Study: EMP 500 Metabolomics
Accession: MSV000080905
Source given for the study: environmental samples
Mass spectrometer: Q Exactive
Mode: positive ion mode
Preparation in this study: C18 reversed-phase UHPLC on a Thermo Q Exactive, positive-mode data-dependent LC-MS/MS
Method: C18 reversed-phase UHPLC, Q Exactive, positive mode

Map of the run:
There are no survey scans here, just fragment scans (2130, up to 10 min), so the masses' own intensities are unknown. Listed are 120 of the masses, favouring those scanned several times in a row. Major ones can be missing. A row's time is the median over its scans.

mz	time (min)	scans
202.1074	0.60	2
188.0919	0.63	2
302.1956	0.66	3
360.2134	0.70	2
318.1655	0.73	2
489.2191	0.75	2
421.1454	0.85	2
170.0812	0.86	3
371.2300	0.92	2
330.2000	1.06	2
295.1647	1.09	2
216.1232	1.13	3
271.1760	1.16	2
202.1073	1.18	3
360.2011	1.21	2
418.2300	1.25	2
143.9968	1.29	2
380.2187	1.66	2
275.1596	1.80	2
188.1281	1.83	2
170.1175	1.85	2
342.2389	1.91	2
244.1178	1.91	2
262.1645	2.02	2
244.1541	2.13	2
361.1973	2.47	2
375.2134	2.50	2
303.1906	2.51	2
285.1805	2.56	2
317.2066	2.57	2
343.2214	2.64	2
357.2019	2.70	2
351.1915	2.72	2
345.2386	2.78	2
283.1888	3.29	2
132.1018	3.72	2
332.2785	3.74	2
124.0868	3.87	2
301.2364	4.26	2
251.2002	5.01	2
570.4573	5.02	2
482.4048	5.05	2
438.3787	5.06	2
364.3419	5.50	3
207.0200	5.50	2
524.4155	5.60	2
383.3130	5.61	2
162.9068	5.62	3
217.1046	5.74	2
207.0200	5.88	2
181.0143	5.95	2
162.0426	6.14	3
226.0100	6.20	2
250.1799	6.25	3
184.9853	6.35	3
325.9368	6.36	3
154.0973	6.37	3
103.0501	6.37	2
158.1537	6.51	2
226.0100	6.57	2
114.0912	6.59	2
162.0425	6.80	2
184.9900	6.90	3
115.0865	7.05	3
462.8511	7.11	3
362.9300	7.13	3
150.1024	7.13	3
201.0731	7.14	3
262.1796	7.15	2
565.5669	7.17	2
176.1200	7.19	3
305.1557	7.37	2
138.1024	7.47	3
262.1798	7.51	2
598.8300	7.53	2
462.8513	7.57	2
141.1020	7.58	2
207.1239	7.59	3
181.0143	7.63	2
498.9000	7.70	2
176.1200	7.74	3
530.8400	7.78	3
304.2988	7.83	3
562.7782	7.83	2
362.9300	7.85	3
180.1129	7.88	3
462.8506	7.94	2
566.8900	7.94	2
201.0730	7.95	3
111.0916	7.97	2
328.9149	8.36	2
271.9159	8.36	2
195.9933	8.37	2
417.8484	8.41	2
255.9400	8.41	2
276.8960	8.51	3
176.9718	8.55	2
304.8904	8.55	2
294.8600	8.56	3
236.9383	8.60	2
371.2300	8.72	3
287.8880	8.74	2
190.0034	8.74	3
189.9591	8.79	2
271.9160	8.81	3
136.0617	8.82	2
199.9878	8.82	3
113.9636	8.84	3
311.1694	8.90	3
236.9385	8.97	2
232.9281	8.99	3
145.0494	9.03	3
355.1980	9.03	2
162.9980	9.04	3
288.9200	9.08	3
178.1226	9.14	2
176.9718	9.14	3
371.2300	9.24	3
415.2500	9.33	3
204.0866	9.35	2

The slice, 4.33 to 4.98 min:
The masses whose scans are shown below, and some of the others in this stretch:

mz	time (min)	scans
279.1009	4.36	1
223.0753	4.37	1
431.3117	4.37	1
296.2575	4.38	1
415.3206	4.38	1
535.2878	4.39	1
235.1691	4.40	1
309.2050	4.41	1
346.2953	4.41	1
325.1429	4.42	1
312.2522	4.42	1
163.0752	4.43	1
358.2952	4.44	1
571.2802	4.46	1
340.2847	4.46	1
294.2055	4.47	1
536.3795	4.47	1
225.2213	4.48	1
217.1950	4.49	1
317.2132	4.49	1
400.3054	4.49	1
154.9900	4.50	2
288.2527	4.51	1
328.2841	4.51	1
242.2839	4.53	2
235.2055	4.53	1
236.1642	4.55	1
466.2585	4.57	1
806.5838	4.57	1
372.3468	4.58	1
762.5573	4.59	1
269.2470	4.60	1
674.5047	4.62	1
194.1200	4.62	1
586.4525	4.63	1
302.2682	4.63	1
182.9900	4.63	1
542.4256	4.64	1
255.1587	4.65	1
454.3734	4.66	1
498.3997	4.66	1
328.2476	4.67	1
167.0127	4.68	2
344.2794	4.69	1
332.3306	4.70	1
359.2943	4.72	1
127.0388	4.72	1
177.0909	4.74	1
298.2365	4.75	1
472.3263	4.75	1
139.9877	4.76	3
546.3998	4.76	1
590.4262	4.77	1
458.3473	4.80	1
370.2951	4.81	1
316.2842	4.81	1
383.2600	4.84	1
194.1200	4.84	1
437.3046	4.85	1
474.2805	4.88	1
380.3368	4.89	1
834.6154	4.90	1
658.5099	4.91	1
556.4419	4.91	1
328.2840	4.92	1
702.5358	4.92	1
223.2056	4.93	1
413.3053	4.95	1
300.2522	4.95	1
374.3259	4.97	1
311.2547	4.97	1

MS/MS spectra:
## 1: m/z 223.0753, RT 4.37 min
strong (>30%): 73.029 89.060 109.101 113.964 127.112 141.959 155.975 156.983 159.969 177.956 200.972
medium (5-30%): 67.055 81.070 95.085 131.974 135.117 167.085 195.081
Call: Tentative composition C15H11O2+. May be an in-source fragment. Some main peaks are unassigned, so the spectrum may be mixed.

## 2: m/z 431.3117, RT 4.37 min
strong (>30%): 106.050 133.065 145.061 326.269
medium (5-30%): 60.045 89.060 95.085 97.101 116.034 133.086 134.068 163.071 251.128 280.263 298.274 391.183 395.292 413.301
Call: Likely formula C22H42N2O6 ([M+H]+, ion C22H43N2O6+). Class: Carboxylic acids and derivatives.
Peak formulas, by exact mass: 413.301 C22H41N2O5+ (H2O lost); 395.292 C22H39N2O4+ (2 H2O lost); 326.269 C19H36NO3+ (C3H7NO3 lost); 298.274 C18H36NO2+ (C4H7NO4 lost); 280.263 C18H34NO+ (C4H9NO5 lost); 163.071 C5H11N2O4+; 145.061 C5H9N2O3+; 133.065 C9H9O+; 116.034 C4H6NO3+; 106.050 C3H8NO3+; 97.101 C7H13+; 95.085 C7H11+; 60.045 C2H6NO+

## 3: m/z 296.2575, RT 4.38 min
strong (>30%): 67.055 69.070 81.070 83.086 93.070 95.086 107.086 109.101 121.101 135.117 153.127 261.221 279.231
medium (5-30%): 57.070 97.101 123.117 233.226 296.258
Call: The ion is C18H34NO2+.
Peak formulas, by exact mass: 296.258 precursor; 279.231 C18H31O2+ (NH3 lost); 261.221 C18H29O+ (H2O + NH3 lost); 233.226 C17H29+ (CH5NO2 lost); 153.127 C10H17O+ (C8H17NO lost); 135.117 C10H15+ (C8H19NO2 lost); 123.117 C9H15+ (C9H19NO2 lost); 121.101 C9H13+ (C9H21NO2 lost); 109.101 C8H13+ (C10H21NO2 lost); 107.086 C8H11+ (C10H23NO2 lost); 97.101 C7H13+ (C11H21NO2 lost); 95.086 C7H11+; 93.070 C7H9+; 83.086 C6H11+; 81.070 C6H9+; 69.070 C5H9+; 67.055 C5H7+; 57.070 C4H9+

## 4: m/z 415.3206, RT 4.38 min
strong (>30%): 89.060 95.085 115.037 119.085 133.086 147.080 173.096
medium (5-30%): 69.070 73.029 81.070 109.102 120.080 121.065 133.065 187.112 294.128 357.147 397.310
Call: Neutral losses: H2O to 397.310. Low-mass fragments fit 121.065 C8H9O+, 120.080 C8H10N+, 119.085 C9H11+, 109.102 C8H13+, 95.085 C7H11+, 89.060 C4H9O2+, 81.070 C6H9+, 73.029 C3H5O2+, 69.070 C5H9+. Often a marker: 120.080 (phenylalanine immonium), 89.060 (polyethylene glycol unit); isomers are possible. Formula: undetermined. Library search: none.

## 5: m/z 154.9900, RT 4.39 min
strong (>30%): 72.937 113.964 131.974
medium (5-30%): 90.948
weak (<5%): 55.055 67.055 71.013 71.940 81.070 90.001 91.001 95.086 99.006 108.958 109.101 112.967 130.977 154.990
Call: Likely inorganic or metal-containing ion.

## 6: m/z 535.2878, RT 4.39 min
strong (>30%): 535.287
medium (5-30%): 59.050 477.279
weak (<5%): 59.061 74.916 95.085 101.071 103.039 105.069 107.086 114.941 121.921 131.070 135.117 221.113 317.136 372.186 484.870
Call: Tentative composition C27H44NaO9+. A better scan would help confirm this.
Peak formulas, by exact mass: 535.287 precursor; 317.136 C16H22NaO5+; 135.117 C10H15+; 131.070 C6H11O3+; 107.086 C8H11+; 105.069 C8H9+; 103.039 C4H7O3+; 95.085 C7H11+; 59.050 C3H7O+

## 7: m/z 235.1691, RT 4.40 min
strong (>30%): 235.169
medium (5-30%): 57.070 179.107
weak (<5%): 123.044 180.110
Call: [M+H]+ of C15H22O2; a weak lead is 3,5-Ditert-butyl-4-hydroxybenzaldehyde, CC(C)(C)c1cc(C=O)cc(C(C)(C)C)c1O or something close to it.
Candidates for C15H22O2 [M+H]+, with the chance of each: 3,5-Ditert-butyl-4-hydroxybenzaldehyde, CC(C)(C)c1cc(C=O)cc(C(C)(C)C)c1O (44%); 3,5-Di-tert-butylsalicylaldehyde, CC(C)(C)c1cc(C=O)c(O)c(C(C)(C)C)c1 (6%); not listed (50%)
Peak formulas, by exact mass: 235.169 precursor; 179.107 C11H15O2+ (C4H8 lost); 123.044 C7H7O2+ (C8H16 lost); 57.070 C4H9+ (C11H14O2 lost)

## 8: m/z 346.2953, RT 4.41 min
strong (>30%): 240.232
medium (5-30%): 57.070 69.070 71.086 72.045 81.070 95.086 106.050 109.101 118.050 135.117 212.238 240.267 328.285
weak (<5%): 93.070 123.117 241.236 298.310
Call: Likely formula C19H39NO4 ([M+H]+, ion C19H40NO4+).
Peak formulas, by exact mass: 328.285 C19H38NO3+ (H2O lost); 240.267 C16H34N+ (C3H6O4 lost); 240.232 C15H30NO+ (C4H10O3 lost); 212.238 C14H30N+ (C5H10O4 lost); 135.117 C10H15+; 123.117 C9H15+; 118.050 C4H8NO3+; 109.101 C8H13+; 106.050 C3H8NO3+; 95.086 C7H11+; 93.070 C7H9+; 81.070 C6H9+; 72.045 C3H6NO+; 71.086 C5H11+; 69.070 C5H9+; 57.070 C4H9+

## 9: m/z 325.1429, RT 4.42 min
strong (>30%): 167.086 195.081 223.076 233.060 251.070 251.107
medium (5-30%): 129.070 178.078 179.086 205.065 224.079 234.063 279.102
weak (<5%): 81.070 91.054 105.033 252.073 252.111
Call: Likely formula C20H20O4 ([M+H]+, ion C20H21O4+).
Candidates for C20H20O4 [M+H]+, with the chance of each: diethyl (E)-2,3-diphenylbut-2-enedioate, CCOC(=O)C(=C(C(=O)OCC)c1ccccc1)c1ccccc1 (34%); not listed (66%)
Peak formulas, by exact mass: 279.102 C18H15O3+ (C2H6O lost); 251.107 C17H15O2+ (C3H6O2 lost); 251.070 C16H11O3+ (C4H10O lost); 223.076 C15H11O2+ (C5H10O2 lost); 205.065 C15H9O+ (C5H12O3 lost); 195.081 C14H11O+ (C6H10O3 lost); 179.086 C14H11+ (C6H10O4 lost); 167.086 C13H11+ (C7H10O4 lost); 129.070 C10H9+ (C10H12O4 lost); 91.054 C7H7+

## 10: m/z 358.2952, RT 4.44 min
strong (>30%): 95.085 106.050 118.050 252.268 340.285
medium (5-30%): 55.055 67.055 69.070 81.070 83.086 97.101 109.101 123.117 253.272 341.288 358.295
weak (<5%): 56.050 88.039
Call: The ion is C20H40NO4+.
Peak formulas, by exact mass: 358.295 precursor; 340.285 C20H38NO3+ (H2O lost); 252.268 C17H34N+ (C3H6O4 lost); 123.117 C9H15+; 118.050 C4H8NO3+; 109.101 C8H13+; 106.050 C3H8NO3+; 97.101 C7H13+; 95.085 C7H11+; 88.039 C3H6NO2+; 83.086 C6H11+; 81.070 C6H9+; 69.070 C5H9+; 67.055 C5H7+; 56.050 C3H6N+; 55.055 C4H7+

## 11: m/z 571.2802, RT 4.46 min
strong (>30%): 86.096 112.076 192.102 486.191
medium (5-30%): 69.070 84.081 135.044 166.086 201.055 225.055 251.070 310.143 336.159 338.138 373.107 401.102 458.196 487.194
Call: Likely formula C34H38N2O6 ([M+H]+, ion C34H39N2O6+). Class: Benzodioxoles.
Candidates for C34H38N2O6 [M+H]+, with the chance of each: O=C(C1C=CC(c2ccc3c(c2)OCO3)C(C=Cc2ccc3c(c2)OCO3)C1C(=O)N1CCCCC1)N1CCCCC1 (14%); O=C(C1C=CC(c2ccc3c(c2)OCO3)C(C(=O)N2CCCCC2)C1C=Cc1ccc2c(c1)OCO2)N1CCCCC1 (5%); O=C(C=CC1C(C(=O)N2CCCCC2)C(C=Cc2ccc3c(c2)OCO3)C1c1ccc2c(c1)OCO2)N1CCCCC1 (3%); O=C(C=CC1C(C(=O)N2CCCCC2)C=CC(c2ccc3c(c2)OCO3)C1c1ccc2c(c1)OCO2)N1CCCCC1 (3%); not listed (75%)
Peak formulas, by exact mass: 486.191 C29H28NO6+ (C5H11N lost); 458.196 C28H28NO5+ (C6H11NO lost); 401.102 C24H17O6+ (C10H22N2 lost); 373.107 C23H17O5+ (C11H22N2O lost); 338.138 C20H20NO4+; 336.159 C21H22NO3+; 310.143 C19H20NO3+; 251.070 C16H11O3+; 225.055 C14H9O3+; 201.055 C12H9O3+; 192.102 C11H14NO2+; 166.086 C9H12NO2+; 135.044 C8H7O2+; 112.076 C6H10NO+; 86.096 C5H12N+; 84.081 C5H10N+; 69.070 C5H9+

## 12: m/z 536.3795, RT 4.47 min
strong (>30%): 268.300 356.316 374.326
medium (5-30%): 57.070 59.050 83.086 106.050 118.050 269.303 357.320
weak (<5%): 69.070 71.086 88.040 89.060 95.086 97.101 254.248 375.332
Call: A weak lead: HexCer 21:0;O3, C27H53NO9, [M+H]+.
Peak formulas, by exact mass: 374.326 C21H44NO4+ (C6H10O5 lost); 356.316 C21H42NO3+ (C6H12O6 lost); 268.300 C18H38N+; 118.050 C4H8NO3+; 106.050 C3H8NO3+; 83.086 C6H11+; 59.050 C3H7O+; 57.070 C4H9+

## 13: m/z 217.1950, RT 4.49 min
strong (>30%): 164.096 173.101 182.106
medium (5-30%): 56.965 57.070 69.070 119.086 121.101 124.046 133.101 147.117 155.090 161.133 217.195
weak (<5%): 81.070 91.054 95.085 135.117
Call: The ion is C16H25+. A better scan would help confirm this. Some main peaks are unassigned, so the spectrum may be mixed.

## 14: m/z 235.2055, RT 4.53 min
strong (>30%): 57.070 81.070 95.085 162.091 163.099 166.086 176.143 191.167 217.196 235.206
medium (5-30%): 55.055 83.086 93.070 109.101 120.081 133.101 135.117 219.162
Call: Neutral losses: H2O to 217.196. Low-mass fragments fit 135.117 C10H15+, 133.101 C10H13+, 109.101 C8H13+, 95.085 C7H11+, 93.070 C7H9+, 83.086 C6H11+, 81.070 C6H9+, 57.070 C4H9+, 55.055 C4H7+. Formula: undetermined. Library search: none.

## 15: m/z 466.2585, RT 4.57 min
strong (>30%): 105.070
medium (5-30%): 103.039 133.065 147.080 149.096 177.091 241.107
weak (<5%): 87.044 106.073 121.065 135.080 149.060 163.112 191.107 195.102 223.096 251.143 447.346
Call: Likely formula C28H32O5 ([M+NH4]+, ion C28H36NO5+).
Peak formulas, by exact mass: 241.107 C12H17O5+; 223.096 C12H15O4+; 177.091 C11H13O2+; 149.096 C10H13O+; 147.080 C10H11O+; 135.080 C9H11O+; 133.065 C9H9O+; 105.070 C8H9+; 103.039 C4H7O3+

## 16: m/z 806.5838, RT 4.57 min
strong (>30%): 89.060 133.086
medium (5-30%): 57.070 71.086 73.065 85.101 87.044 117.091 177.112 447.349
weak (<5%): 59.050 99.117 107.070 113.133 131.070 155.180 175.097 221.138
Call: [M+NH4]+ of C39H80O15; a weak lead is CCCCCCCCCCCOCCOCCOCCOCCOCCOCCOCCOCCOCCOCCOCCOCCOCCOCCO or something close to it. Class: Organooxygen compounds.
Candidates for C39H80O15 [M+NH4]+, with the chance of each: CCCCCCCCCCCOCCOCCOCCOCCOCCOCCOCCOCCOCCOCCOCCOCCOCCOCCO (38%); not listed (62%)
Peak formulas, by exact mass: 177.112 C8H17O4+; 133.086 C6H13O3+; 117.091 C6H13O2+; 89.060 C4H9O2+; 87.044 C4H7O2+; 85.101 C6H13+; 73.065 C4H9O+; 71.086 C5H11+; 57.070 C4H9+

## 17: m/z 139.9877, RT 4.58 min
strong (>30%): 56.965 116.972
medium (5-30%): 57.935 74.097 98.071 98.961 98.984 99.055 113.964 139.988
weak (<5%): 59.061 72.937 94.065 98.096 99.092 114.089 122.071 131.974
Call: Likely inorganic or metal-containing ion.

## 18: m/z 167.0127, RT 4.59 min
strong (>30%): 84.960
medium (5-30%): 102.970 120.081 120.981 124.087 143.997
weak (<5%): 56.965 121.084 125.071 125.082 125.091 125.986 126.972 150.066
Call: Reads as calcium adduct ion (CaC5H7N2O2+).

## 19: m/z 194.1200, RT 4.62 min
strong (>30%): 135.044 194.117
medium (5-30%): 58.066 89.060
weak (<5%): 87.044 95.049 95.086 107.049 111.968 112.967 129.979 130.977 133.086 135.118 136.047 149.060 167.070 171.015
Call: Likely formula C11H15NO2 ([M+H]+, ion C11H16NO2+).
Candidates for C11H15NO2 [M+H]+, with the chance of each: Butyl 4-aminobenzoate, CCCCOC(=O)c1ccc(N)cc1 (20%); pentyl pyridine-4-carboxylate, CCCCCOC(=O)c1ccncc1 (4%); not listed (76%)
Peak formulas, by exact mass: 194.117 precursor; 135.044 C8H7O2+ (C3H9N lost); 58.066 C3H8N+ (C8H8O2 lost)

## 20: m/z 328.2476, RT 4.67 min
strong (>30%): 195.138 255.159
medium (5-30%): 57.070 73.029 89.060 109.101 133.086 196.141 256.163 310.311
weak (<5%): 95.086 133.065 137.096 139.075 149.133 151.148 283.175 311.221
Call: Likely formula C18H30O4 ([M+NH4]+, ion C18H34NO4+).
Peak formulas, by exact mass: 311.221 C18H31O4+ (NH3 lost); 255.159 C14H23O4+ (C4H11N lost); 195.138 C12H19O2+ (C6H15NO2 lost); 109.101 C8H13+; 73.029 C3H5O2+; 57.070 C4H9+

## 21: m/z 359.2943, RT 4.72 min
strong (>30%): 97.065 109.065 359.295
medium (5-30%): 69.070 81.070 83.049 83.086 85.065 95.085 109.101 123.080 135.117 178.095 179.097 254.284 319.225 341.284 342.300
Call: [M+H]+ of C24H38O2; best candidate, uncertain: 24-Hydroxychola-4-ene-3-one, CC(CCCO)C1CCC2C3CCC4=CC(=O)CCC4(C)C3CCC12C. Class: Steroids and steroid derivatives.
Candidates for C24H38O2 [M+H]+, with the chance of each: 24-Hydroxychola-4-ene-3-one, CC(CCCO)C1CCC2C3CCC4=CC(=O)CCC4(C)C3CCC12C (52%); C=C1CCC(O)CC1=CC=C1CCCC2(C)C1CCC2C(C)CCCO (4%); CCCCCC1CC2=CC(=O)CCC2(C)C2CCC3(C)C(O)CCC3C12 (3%); CCCCCC1(O)CCC2C3CCC4=CC(=O)CCC4(C)C3CCC21C (3%); CCCC(C)C1CCC2C3C(O)CC4=CC(=O)CCC4(C)C3CCC12C (3%); not listed (35%)
Peak formulas, by exact mass: 359.295 precursor; 341.284 C24H37O+ (H2O lost); 135.117 C10H15+; 123.080 C8H11O+; 109.101 C8H13+; 109.065 C7H9O+; 97.065 C6H9O+; 95.085 C7H11+; 85.065 C5H9O+; 83.086 C6H11+; 83.049 C5H7O+; 81.070 C6H9+; 69.070 C5H9+

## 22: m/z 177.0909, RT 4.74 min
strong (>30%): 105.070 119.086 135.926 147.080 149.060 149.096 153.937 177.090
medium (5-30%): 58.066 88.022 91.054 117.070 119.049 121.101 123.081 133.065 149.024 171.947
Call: The ion is C11H13O2+. A better scan would help confirm this.
Peak formulas, by exact mass: 177.090 precursor; 149.096 C10H13O+ (CO lost); 149.060 C9H9O2+ (C2H4 lost); 147.080 C10H11O+ (CH2O lost); 133.065 C9H9O+ (C2H4O lost); 123.081 C8H11O+ (C3H2O lost); 121.101 C9H13+ (C2O2 lost); 119.086 C9H11+ (C2H2O2 lost); 119.049 C8H7O+ (C3H6O lost); 117.070 C9H9+ (C2H4O2 lost); 105.070 C8H9+ (C3H4O2 lost); 91.054 C7H7+ (C4H6O2 lost)

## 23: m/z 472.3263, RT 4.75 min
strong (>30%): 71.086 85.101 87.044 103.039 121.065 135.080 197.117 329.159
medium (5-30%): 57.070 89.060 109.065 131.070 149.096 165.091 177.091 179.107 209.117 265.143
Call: [M+NH4]+ of C25H42O7; a weak lead is CCCCCCCCCc1ccc(OCCOCCOCCOCCOCC(=O)O)cc1 or something close to it.
Candidates for C25H42O7 [M+NH4]+, with the chance of each: CCCCCCCCCc1ccc(OCCOCCOCCOCCOCC(=O)O)cc1 (21%); CCC(C)CCC(CC)c1ccc(OCCOCCOCCOCCOCC(=O)O)cc1 (9%); CCCCCCC(C)(C)c1ccc(OCCOCCOCCOCCOCC(=O)O)cc1 (in silico) (5%); not listed (65%)
Peak formulas, by exact mass: 329.159 C16H25O7+ (C9H21N lost); 209.117 C12H17O3+; 197.117 C11H17O3+; 179.107 C11H15O2+; 177.091 C11H13O2+; 165.091 C10H13O2+; 149.096 C10H13O+; 135.080 C9H11O+; 131.070 C6H11O3+; 121.065 C8H9O+; 109.065 C7H9O+; 103.039 C4H7O3+; 87.044 C4H7O2+; 85.101 C6H13+; 71.086 C5H11+; 57.070 C4H9+

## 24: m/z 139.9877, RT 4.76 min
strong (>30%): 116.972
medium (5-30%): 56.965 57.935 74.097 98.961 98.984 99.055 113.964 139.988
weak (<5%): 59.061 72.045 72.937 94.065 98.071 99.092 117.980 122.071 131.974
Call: Likely inorganic or metal-containing ion.

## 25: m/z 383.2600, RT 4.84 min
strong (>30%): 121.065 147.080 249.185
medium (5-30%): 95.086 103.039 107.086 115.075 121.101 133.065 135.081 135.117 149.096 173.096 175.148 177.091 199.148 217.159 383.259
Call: Tentative composition C25H35O3+.
Peak formulas, by exact mass: 383.259 precursor; 249.185 C16H25O2+ (C9H10O lost); 217.159 C15H21O+ (C10H14O2 lost); 199.148 C15H19+ (C10H16O3 lost); 177.091 C11H13O2+; 175.148 C13H19+; 173.096 C12H13O+; 149.096 C10H13O+; 147.080 C10H11O+; 135.117 C10H15+; 135.081 C9H11O+; 133.065 C9H9O+; 121.101 C9H13+; 121.065 C8H9O+; 115.075 C6H11O2+; 107.086 C8H11+; 103.039 C4H7O3+; 95.086 C7H11+

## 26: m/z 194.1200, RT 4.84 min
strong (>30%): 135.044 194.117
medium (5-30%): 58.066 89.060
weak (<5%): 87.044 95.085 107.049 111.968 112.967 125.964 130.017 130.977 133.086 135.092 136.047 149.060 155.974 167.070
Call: Likely formula C11H15NO2 ([M+H]+, ion C11H16NO2+).
Candidates for C11H15NO2 [M+H]+, with the chance of each: Butyl 4-aminobenzoate, CCCCOC(=O)c1ccc(N)cc1 (20%); pentyl pyridine-4-carboxylate, CCCCCOC(=O)c1ccncc1 (4%); not listed (76%)
Peak formulas, by exact mass: 194.117 precursor; 135.044 C8H7O2+ (C3H9N lost); 107.049 C7H7O+ (C4H9NO lost); 58.066 C3H8N+ (C8H8O2 lost)

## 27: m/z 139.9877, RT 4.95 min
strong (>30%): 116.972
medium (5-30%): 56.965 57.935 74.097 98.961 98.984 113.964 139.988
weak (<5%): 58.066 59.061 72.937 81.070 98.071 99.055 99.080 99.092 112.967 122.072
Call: Reads as nickel adduct ion (NiC4H6N2+).

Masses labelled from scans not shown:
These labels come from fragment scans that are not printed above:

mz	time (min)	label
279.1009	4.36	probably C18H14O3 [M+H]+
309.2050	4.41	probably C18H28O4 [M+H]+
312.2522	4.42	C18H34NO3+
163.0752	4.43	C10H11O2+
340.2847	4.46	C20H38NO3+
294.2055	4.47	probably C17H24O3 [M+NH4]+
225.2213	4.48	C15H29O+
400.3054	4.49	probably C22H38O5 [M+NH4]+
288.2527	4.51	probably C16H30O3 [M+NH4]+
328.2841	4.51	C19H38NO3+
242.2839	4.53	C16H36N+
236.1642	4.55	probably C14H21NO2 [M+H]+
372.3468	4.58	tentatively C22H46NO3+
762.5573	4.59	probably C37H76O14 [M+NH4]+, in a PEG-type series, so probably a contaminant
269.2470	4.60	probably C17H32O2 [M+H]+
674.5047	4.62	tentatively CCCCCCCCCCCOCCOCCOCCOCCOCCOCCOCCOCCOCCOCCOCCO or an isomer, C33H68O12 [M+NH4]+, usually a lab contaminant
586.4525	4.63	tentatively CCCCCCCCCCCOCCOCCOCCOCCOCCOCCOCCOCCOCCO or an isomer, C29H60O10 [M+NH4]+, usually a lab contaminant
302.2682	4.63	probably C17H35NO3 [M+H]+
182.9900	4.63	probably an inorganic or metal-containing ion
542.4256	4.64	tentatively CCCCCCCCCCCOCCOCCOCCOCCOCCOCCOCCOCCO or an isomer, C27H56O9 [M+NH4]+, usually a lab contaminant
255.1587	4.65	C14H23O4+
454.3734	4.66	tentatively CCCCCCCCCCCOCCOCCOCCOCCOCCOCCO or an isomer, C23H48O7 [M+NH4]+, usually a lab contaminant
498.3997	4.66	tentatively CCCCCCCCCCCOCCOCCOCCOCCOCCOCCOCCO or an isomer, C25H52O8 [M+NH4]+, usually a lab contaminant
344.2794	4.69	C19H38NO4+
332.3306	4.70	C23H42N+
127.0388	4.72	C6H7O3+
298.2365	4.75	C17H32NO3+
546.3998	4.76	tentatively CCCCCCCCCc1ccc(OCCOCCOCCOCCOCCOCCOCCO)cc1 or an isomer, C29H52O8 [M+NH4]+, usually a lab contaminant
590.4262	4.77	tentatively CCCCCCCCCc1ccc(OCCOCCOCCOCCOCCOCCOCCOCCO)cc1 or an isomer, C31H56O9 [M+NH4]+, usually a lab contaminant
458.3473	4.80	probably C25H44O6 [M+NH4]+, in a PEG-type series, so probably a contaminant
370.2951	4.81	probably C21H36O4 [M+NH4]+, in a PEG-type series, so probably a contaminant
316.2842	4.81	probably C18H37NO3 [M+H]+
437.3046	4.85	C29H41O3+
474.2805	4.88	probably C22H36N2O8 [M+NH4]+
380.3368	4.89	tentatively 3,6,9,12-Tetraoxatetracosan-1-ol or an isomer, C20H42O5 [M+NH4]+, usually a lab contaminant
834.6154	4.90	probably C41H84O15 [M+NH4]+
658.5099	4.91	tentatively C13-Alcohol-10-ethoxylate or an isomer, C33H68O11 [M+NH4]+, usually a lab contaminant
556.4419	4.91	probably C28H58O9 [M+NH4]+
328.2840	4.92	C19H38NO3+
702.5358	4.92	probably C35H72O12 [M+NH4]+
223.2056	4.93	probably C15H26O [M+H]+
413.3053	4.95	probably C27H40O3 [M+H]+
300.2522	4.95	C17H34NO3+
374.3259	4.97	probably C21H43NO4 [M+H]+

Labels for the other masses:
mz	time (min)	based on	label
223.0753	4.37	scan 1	tentatively C15H11O2+ (the spectrum may be mixed)
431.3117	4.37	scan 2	probably C22H42N2O6 [M+H]+
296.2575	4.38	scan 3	C18H34NO2+
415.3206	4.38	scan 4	unknown
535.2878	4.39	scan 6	tentatively C27H44NaO9+
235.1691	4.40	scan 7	tentatively 3,5-Ditert-butyl-4-hydroxybenzaldehyde or an isomer, C15H22O2 [M+H]+, usually a lab contaminant
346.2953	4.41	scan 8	probably C19H39NO4 [M+H]+
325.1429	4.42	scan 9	probably C20H20O4 [M+H]+
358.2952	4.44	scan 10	C20H40NO4+
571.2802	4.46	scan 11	probably C34H38N2O6 [M+H]+
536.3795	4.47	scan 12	tentatively HexCer 21:0;O3, C27H53NO9 [M+H]+
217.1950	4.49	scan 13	probably C16H25+ (the spectrum may be mixed)
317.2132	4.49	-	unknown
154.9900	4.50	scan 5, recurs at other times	probably an inorganic or metal-containing ion (perhaps background, or a peak's tail)
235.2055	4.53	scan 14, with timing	probably [M+H-2H2O]+ of the molecule that gives 288.2527 (C16H30O3)
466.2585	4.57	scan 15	probably C28H32O5 [M+NH4]+
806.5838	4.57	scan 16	tentatively CCCCCCCCCCCOCCOCCOCCOCCOCCOCCOCCOCCOCCOCCOCCOCCOCCOCCO or an isomer, C39H80O15 [M+NH4]+, usually a lab contaminant
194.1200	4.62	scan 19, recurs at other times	probably C11H15NO2 [M+H]+ (perhaps background, or a peak's tail)
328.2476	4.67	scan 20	probably C18H30O4 [M+NH4]+
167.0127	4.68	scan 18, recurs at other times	probably a calcium adduct ion (perhaps background, or a peak's tail)
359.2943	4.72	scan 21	tentatively 24-Hydroxychola-4-ene-3-one, C24H38O2 [M+H]+
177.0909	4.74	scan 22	probably C11H13O2+
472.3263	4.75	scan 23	tentatively CCCCCCCCCc1ccc(OCCOCCOCCOCCOCC(=O)O)cc1 or an isomer, C25H42O7 [M+NH4]+, usually a lab contaminant
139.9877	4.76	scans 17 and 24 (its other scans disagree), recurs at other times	probably an inorganic or metal-containing ion (perhaps background, or a peak's tail)
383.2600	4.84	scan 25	tentatively C25H35O3+
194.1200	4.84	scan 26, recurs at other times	probably C11H15NO2 [M+H]+ (perhaps background, or a peak's tail)
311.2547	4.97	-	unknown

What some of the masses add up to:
- At 4.51 min, 2 masses probably come from one molecule, C16H30O3: 288.2527 [M+NH4]+ and 235.2055 [M+H-2H2O]+.